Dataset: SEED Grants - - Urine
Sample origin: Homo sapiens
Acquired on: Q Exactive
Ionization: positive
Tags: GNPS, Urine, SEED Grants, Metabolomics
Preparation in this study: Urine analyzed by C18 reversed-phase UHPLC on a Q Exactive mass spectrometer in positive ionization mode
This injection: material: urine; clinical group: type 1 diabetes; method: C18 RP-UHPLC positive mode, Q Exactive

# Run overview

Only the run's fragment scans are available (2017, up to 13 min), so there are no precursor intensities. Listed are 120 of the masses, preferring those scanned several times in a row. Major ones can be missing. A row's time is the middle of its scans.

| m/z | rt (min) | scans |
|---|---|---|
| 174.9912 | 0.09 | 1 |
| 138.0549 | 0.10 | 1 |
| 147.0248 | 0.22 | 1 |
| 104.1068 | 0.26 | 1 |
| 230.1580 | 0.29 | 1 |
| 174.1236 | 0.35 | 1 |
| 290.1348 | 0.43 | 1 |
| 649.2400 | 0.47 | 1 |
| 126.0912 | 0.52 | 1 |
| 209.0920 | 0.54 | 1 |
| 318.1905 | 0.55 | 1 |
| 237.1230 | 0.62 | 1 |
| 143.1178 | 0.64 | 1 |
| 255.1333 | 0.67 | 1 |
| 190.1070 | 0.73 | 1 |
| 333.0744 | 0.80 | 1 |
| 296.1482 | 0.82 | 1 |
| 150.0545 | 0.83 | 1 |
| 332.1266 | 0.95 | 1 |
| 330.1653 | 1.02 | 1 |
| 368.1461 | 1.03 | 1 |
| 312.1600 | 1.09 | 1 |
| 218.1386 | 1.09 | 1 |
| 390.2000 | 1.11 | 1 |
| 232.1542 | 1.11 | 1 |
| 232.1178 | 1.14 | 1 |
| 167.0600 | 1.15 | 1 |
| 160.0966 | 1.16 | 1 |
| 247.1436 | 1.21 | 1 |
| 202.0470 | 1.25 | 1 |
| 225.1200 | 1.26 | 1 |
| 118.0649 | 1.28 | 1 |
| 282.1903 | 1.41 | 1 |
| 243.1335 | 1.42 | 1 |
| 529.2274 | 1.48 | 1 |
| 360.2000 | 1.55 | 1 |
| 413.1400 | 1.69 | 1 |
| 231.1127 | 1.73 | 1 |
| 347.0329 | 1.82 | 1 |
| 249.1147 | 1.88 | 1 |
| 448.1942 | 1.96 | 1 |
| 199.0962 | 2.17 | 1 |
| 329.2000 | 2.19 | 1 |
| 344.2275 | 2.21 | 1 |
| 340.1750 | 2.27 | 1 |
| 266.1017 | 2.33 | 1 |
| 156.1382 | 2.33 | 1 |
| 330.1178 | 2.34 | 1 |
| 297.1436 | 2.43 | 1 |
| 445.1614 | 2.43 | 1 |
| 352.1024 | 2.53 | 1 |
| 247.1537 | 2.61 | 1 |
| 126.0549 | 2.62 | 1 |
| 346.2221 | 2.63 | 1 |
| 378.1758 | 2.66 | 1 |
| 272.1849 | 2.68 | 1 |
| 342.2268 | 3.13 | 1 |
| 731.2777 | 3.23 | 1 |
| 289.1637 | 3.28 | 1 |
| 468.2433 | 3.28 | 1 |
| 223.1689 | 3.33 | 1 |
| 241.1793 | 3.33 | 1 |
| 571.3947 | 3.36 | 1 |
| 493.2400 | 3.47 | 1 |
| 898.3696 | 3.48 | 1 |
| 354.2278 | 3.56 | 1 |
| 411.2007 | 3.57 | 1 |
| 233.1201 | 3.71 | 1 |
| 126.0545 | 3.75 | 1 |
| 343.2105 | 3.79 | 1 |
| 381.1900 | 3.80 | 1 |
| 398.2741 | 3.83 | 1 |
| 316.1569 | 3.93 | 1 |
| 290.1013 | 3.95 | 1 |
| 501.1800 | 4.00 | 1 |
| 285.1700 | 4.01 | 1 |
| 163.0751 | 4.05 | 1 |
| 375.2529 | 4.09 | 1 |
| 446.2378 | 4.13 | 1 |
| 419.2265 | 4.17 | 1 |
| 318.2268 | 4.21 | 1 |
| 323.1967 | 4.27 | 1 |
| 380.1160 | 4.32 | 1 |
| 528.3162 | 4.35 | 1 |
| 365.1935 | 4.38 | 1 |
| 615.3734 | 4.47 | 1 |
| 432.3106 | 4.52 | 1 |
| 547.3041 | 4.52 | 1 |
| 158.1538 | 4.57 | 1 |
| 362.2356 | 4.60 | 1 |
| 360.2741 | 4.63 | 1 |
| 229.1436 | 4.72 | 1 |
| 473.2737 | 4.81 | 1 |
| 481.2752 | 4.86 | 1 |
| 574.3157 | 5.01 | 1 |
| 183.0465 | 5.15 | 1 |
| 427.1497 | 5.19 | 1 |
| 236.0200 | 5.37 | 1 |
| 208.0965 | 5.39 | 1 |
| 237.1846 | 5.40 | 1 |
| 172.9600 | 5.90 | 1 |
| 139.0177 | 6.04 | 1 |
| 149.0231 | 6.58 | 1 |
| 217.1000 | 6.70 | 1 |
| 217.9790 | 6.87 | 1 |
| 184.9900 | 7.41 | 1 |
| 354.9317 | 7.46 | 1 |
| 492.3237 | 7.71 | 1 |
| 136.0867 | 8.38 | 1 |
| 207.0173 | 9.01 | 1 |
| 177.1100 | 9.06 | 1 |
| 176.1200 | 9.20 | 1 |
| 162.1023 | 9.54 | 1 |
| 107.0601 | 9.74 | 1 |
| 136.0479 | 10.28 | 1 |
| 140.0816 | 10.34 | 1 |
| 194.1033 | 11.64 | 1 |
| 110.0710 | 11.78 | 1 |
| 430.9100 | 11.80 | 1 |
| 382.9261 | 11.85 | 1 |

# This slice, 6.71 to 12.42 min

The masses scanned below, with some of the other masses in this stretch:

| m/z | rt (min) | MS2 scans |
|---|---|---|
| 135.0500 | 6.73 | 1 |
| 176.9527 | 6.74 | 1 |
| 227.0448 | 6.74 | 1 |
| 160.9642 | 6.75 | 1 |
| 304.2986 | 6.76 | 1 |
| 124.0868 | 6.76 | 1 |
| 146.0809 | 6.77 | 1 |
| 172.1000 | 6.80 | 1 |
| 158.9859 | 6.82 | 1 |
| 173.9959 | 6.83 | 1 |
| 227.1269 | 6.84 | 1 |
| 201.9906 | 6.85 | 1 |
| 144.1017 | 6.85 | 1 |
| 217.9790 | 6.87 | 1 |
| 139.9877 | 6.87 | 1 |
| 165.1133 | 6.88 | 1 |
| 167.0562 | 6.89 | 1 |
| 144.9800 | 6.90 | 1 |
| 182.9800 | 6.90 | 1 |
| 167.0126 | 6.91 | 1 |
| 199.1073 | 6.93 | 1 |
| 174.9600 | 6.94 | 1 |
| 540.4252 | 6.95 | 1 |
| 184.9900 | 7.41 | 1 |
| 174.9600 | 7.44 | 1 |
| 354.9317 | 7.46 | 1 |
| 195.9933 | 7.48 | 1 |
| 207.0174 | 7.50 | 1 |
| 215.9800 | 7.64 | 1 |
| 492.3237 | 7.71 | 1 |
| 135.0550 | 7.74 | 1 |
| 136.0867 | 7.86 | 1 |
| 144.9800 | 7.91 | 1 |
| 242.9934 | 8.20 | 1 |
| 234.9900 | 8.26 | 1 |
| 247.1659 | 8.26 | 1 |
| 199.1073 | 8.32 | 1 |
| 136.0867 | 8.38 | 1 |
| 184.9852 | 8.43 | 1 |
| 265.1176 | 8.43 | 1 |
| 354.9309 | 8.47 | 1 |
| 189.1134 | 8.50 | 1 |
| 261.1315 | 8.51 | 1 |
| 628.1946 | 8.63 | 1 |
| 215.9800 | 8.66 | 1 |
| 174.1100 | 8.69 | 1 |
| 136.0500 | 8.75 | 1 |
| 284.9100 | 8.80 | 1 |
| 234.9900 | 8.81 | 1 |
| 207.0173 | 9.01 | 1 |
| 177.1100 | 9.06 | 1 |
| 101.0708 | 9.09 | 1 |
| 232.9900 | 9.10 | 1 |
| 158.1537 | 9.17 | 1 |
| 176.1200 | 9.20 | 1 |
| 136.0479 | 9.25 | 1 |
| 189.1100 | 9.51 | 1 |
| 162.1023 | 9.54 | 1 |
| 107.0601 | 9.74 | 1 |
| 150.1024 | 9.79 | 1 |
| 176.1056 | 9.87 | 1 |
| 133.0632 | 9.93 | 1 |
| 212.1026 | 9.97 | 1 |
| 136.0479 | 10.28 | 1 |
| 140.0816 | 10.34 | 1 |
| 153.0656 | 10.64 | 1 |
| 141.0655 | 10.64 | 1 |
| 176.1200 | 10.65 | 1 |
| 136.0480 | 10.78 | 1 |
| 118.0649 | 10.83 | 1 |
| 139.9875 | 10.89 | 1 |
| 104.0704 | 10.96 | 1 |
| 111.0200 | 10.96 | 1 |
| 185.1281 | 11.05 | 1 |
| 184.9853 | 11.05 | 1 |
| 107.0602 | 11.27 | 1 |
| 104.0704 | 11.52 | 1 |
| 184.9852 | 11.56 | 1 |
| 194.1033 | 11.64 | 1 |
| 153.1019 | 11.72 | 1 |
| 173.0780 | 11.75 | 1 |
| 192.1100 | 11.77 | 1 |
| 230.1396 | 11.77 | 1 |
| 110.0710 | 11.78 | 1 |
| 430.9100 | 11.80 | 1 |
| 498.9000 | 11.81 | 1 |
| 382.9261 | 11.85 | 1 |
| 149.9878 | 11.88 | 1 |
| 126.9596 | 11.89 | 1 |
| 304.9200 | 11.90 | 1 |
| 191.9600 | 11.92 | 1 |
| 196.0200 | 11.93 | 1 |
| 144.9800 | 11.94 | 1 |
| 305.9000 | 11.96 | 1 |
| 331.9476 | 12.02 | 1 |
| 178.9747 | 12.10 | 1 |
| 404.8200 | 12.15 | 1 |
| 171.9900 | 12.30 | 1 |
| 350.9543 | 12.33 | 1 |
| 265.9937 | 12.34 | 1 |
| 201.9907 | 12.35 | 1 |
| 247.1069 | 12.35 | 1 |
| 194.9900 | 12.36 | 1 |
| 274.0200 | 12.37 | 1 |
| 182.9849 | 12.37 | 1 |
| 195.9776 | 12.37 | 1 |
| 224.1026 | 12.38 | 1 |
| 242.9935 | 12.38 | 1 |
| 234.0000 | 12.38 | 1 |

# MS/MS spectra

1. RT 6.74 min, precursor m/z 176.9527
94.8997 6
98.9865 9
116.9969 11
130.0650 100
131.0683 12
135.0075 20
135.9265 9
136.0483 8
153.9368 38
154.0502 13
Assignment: No confident formula. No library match.

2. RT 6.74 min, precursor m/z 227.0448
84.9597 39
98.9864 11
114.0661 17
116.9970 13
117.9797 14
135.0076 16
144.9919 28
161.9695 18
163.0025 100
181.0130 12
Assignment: No confident formula. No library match.

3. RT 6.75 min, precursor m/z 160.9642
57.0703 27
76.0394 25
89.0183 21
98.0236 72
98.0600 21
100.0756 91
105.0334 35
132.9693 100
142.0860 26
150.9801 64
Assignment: Mass differences fit CO to 132.9693. No confident formula. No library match.

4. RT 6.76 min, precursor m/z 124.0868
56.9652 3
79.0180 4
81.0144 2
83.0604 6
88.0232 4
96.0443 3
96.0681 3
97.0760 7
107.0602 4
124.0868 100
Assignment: Composition C6H10N3+; not identified further.

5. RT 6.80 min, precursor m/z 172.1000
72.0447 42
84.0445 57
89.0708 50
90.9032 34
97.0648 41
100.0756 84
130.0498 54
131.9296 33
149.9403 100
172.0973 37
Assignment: No confident formula. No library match.

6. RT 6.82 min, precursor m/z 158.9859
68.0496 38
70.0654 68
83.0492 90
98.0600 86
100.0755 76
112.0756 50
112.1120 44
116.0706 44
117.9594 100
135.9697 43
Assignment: Likely inorganic or metal-containing ion. A better scan would help confirm this.

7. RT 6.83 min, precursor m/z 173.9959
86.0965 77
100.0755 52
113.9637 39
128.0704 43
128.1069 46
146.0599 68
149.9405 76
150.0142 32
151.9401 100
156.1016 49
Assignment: No confident formula. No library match.

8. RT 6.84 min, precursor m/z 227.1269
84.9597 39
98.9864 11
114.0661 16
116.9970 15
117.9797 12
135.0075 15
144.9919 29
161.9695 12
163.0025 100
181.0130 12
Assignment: Tentative composition C12H19O4+. The call may need more than this one scan. Much of the strong signal is not assigned to this ion.

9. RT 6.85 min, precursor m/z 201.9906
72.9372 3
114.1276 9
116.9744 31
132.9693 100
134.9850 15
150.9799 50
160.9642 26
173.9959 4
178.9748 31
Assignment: Likely inorganic or metal-containing ion.

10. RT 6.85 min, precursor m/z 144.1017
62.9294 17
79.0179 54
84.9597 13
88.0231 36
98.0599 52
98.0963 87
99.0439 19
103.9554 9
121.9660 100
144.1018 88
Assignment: Composition C7H14NO2+; not identified further.
Annotated peaks: 79.0179 C5H3O+; 98.0599 C5H8NO+ loss of C2H6O; 98.0963 C6H12N+ loss of CH2O2; 99.0439 C5H7O2+ loss of C2H7N; 144.1018 C7H14NO2+ precursor

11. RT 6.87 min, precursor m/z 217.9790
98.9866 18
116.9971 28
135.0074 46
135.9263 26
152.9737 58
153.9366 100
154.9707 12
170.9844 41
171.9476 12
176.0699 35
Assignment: Likely inorganic or metal-containing ion.

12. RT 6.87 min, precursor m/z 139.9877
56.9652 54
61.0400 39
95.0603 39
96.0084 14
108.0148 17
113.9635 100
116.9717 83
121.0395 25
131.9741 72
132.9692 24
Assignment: Likely inorganic or metal-containing ion. A better scan would help confirm this.

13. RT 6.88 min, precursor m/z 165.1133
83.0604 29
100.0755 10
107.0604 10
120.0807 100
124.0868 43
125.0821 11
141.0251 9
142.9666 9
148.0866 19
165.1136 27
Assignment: Composition C8H13N4+; not identified further.
Annotated peaks: 83.0604 C4H7N2+ loss of C4H6N2; 107.0604 C6H7N2+ loss of C2H6N2; 124.0868 C6H10N3+ loss of C2H3N; 125.0821 C5H9N4+ loss of C3H4; 148.0866 C8H10N3+ loss of NH3; 165.1136 C8H13N4+ precursor

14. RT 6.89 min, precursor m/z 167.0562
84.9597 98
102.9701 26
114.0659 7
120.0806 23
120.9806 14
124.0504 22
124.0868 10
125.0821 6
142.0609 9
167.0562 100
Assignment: C6H7N4O2+; most likely C6H6N4O2 as [M+H]+. No structure assigned. Much of the strong signal is not assigned to this ion.

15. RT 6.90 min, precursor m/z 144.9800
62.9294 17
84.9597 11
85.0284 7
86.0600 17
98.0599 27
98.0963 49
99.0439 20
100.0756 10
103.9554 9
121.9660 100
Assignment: Likely inorganic or metal-containing ion. A better scan would help confirm this.

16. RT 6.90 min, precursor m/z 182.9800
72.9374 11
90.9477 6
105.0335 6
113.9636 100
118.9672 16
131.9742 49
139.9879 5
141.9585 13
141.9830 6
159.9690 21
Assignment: Reads as iron adduct ion (FeC6H9NS+).

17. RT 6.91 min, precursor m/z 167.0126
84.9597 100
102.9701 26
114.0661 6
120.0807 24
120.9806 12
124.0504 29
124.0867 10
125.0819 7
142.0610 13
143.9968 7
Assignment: Likely inorganic or metal-containing ion. A better scan would help confirm this.

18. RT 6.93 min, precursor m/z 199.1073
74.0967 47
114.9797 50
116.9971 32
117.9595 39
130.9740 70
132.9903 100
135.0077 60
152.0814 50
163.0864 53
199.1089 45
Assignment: Tentative composition C9H15N2O3+. Another ion of the same compound would help confirm this. Much of the strong signal is not assigned to this ion.

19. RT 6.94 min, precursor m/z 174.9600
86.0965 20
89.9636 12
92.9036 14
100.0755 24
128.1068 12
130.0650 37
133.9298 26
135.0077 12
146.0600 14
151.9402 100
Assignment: Likely inorganic or metal-containing ion. A better scan would help confirm this.

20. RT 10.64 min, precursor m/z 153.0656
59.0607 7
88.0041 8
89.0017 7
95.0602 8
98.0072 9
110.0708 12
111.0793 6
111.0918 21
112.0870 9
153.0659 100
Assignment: Composition C7H9N2O2+; not identified further. A better scan would help confirm this.

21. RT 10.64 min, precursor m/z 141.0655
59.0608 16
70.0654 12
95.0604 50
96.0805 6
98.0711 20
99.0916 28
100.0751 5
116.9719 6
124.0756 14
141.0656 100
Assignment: C6H9N2O2+; most likely C6H8N2O2 as [M+H]+. No structure assigned.

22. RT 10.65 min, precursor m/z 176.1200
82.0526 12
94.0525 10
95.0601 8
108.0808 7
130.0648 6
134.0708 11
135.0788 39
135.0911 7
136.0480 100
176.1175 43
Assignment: C10H14N3+; most likely C10H13N3 as [M+H]+. No structure assigned.

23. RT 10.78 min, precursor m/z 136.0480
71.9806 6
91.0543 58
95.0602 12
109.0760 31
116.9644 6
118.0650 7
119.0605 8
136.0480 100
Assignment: No confident formula. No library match.

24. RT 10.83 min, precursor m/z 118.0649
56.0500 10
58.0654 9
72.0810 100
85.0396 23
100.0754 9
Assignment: Composition C8H8N+; not identified further. A better scan would help confirm this. Much of the strong signal is not assigned to this ion.

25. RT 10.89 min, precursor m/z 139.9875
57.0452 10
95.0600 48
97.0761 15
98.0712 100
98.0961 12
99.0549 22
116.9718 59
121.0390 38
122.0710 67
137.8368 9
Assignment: No confident formula. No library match.

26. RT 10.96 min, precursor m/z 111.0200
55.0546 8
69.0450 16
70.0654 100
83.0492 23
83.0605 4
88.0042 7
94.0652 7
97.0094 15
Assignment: No confident formula. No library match.

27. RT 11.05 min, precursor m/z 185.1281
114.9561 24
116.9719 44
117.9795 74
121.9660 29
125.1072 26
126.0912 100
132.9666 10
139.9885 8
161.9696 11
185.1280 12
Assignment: [M+H]+ of C9H16N2O2; best candidate, uncertain: N-[3-(2-oxopyrrolidin-1-yl)propyl]acetamide, CC(=O)NCCCN1CCCC1=O. Much of the strong signal is not assigned to this ion.

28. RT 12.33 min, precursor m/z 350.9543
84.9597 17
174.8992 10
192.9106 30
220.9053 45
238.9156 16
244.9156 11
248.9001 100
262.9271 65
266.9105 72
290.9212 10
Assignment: Likely inorganic or metal-containing ion.

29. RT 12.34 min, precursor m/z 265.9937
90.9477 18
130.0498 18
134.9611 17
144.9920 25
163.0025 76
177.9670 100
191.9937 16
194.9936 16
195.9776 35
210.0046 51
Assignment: Mass differences fit C2H2O3 to 191.9937. No confident formula. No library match.

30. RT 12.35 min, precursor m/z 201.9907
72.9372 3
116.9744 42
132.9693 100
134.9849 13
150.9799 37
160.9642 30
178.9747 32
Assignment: Likely inorganic or metal-containing ion.

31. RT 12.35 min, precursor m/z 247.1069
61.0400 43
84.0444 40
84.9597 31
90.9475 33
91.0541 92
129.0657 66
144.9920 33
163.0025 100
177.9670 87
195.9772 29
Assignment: Composition C13H15N2O3+; not identified further. Much of the strong signal is not assigned to this ion.

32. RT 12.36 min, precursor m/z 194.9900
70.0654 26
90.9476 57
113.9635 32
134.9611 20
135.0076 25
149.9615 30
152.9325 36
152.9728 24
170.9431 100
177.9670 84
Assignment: Likely inorganic or metal-containing ion.

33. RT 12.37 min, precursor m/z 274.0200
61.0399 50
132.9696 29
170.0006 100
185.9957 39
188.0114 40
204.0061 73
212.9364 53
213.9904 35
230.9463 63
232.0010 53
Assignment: No confident formula. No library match.

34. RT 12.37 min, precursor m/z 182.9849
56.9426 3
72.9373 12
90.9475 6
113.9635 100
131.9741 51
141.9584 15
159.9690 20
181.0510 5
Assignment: Likely inorganic or metal-containing ion.

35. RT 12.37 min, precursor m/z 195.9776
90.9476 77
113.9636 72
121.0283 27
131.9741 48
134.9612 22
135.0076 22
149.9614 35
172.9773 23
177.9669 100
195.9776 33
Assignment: Likely inorganic or metal-containing ion.

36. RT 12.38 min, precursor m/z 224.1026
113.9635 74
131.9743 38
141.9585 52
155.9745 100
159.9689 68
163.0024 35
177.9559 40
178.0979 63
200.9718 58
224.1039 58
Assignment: Tentative composition C10H14N3O3+. The call may need more than this one scan. Much of the strong signal is not assigned to this ion.

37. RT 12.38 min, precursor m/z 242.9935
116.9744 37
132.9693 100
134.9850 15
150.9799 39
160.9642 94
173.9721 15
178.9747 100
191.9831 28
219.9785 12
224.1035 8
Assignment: Likely inorganic or metal-containing ion.

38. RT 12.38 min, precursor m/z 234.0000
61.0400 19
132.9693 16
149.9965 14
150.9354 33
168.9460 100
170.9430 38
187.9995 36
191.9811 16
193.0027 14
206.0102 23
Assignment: Likely inorganic or metal-containing ion.

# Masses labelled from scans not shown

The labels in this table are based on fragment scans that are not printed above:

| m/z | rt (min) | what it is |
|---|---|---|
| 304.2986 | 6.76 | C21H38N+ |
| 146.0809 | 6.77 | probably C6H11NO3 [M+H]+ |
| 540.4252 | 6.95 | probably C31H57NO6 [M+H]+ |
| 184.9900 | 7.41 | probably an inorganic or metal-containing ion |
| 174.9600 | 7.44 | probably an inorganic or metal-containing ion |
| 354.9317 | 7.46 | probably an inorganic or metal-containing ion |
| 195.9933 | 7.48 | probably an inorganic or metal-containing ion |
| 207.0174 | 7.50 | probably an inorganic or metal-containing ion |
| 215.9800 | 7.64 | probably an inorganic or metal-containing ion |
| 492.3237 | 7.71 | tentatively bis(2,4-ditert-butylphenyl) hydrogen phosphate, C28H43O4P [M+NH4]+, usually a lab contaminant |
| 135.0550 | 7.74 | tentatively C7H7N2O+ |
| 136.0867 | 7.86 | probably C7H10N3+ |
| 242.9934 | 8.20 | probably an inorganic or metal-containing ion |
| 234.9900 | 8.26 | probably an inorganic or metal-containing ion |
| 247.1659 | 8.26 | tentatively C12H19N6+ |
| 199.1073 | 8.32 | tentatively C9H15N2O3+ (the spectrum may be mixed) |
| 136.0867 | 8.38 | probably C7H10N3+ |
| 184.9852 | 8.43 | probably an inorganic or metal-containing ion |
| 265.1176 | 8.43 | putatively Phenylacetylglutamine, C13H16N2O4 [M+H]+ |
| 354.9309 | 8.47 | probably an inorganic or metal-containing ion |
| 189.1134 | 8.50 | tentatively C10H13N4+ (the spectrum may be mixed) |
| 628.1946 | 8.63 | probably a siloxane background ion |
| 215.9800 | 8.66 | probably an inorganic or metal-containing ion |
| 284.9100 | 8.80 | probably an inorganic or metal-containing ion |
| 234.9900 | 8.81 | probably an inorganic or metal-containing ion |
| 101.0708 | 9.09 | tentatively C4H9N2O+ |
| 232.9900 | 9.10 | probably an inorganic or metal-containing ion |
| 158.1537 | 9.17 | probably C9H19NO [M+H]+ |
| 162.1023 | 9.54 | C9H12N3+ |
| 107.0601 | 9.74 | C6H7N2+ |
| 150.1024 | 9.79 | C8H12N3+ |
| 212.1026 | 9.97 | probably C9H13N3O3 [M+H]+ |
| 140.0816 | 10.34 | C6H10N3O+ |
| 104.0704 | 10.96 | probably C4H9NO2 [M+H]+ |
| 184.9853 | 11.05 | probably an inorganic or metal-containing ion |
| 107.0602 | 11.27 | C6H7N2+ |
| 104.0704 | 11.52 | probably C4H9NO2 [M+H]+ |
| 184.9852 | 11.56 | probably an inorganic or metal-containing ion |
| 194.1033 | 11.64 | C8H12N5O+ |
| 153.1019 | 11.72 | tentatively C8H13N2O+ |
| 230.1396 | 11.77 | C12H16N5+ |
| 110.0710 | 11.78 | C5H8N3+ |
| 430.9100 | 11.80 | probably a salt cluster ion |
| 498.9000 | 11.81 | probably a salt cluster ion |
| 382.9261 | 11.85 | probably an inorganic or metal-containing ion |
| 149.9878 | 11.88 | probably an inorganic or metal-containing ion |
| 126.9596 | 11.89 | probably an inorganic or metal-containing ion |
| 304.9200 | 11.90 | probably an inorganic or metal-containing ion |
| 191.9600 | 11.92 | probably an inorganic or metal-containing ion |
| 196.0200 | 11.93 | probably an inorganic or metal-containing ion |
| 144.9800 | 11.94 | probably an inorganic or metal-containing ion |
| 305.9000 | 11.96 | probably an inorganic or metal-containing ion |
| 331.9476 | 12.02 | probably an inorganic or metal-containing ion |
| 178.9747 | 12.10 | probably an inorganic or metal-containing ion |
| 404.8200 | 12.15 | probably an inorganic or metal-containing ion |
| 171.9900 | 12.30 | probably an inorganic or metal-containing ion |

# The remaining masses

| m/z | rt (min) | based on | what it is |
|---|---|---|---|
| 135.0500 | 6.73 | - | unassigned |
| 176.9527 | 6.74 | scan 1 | unassigned |
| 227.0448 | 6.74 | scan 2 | unassigned |
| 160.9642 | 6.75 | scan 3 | unassigned |
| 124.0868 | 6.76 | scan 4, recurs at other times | probably C6H10N3+ (perhaps background, or a peak's tail) |
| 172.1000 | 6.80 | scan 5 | unassigned |
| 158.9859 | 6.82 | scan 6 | probably an inorganic or metal-containing ion |
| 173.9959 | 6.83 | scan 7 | unassigned |
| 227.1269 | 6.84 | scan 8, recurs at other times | tentatively C12H19O4+ (the spectrum may be mixed) (perhaps background, or a peak's tail) |
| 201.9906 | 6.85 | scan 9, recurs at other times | probably an inorganic or metal-containing ion (perhaps background, or a peak's tail) |
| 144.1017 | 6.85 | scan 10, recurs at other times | C7H14NO2+ (perhaps background, or a peak's tail) |
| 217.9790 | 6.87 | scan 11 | probably an inorganic or metal-containing ion |
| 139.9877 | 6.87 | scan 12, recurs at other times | probably an inorganic or metal-containing ion (perhaps background, or a peak's tail) |
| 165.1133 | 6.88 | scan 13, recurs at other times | C8H13N4+ (perhaps background, or a peak's tail) |
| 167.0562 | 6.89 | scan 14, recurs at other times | probably C6H6N4O2 [M+H]+ (the spectrum may be mixed) (perhaps background, or a peak's tail) |
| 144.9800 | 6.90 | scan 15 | probably an inorganic or metal-containing ion |
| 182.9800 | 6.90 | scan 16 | probably an iron adduct ion |
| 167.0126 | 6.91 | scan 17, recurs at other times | probably an inorganic or metal-containing ion (perhaps background, or a peak's tail) |
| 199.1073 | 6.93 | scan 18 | tentatively C9H15N2O3+ (the spectrum may be mixed) |
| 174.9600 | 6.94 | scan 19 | probably an inorganic or metal-containing ion |
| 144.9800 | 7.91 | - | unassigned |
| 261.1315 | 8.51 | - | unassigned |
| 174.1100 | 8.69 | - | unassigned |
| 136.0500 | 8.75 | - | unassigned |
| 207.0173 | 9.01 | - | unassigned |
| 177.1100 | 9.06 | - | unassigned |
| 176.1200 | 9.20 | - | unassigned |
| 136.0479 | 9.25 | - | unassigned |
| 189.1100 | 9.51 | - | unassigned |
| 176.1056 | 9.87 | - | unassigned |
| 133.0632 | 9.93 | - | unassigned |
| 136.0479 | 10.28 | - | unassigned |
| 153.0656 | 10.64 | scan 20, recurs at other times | probably C7H9N2O2+ (perhaps background, or a peak's tail) |
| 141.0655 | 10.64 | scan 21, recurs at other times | probably C6H8N2O2 [M+H]+ (perhaps background, or a peak's tail) |
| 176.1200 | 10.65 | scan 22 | probably C10H13N3 [M+H]+ |
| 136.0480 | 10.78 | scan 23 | unassigned |
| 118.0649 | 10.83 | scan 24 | probably C8H8N+ (the spectrum may be mixed) |
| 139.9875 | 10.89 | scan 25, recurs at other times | unassigned (perhaps background, or a peak's tail) |
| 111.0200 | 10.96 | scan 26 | unassigned |
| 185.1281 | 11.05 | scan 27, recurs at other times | tentatively N-[3-(2-oxopyrrolidin-1-yl)propyl]acetamide, C9H16N2O2 [M+H]+ (the spectrum may be mixed) (perhaps background, or a peak's tail) |
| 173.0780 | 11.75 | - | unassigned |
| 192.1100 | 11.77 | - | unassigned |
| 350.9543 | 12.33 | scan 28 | probably an inorganic or metal-containing ion |
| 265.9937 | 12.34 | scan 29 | unassigned |
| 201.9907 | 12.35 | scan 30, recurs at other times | probably an inorganic or metal-containing ion (perhaps background, or a peak's tail) |
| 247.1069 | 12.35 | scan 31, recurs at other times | probably C13H15N2O3+ (the spectrum may be mixed) (perhaps background, or a peak's tail) |
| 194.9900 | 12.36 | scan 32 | probably an inorganic or metal-containing ion |
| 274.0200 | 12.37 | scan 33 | unassigned |
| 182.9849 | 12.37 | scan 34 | probably an inorganic or metal-containing ion |
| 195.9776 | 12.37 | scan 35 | probably an inorganic or metal-containing ion |
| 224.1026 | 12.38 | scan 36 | tentatively C10H14N3O3+ (the spectrum may be mixed) |
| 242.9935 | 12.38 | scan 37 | probably an inorganic or metal-containing ion |
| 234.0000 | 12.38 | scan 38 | probably an inorganic or metal-containing ion |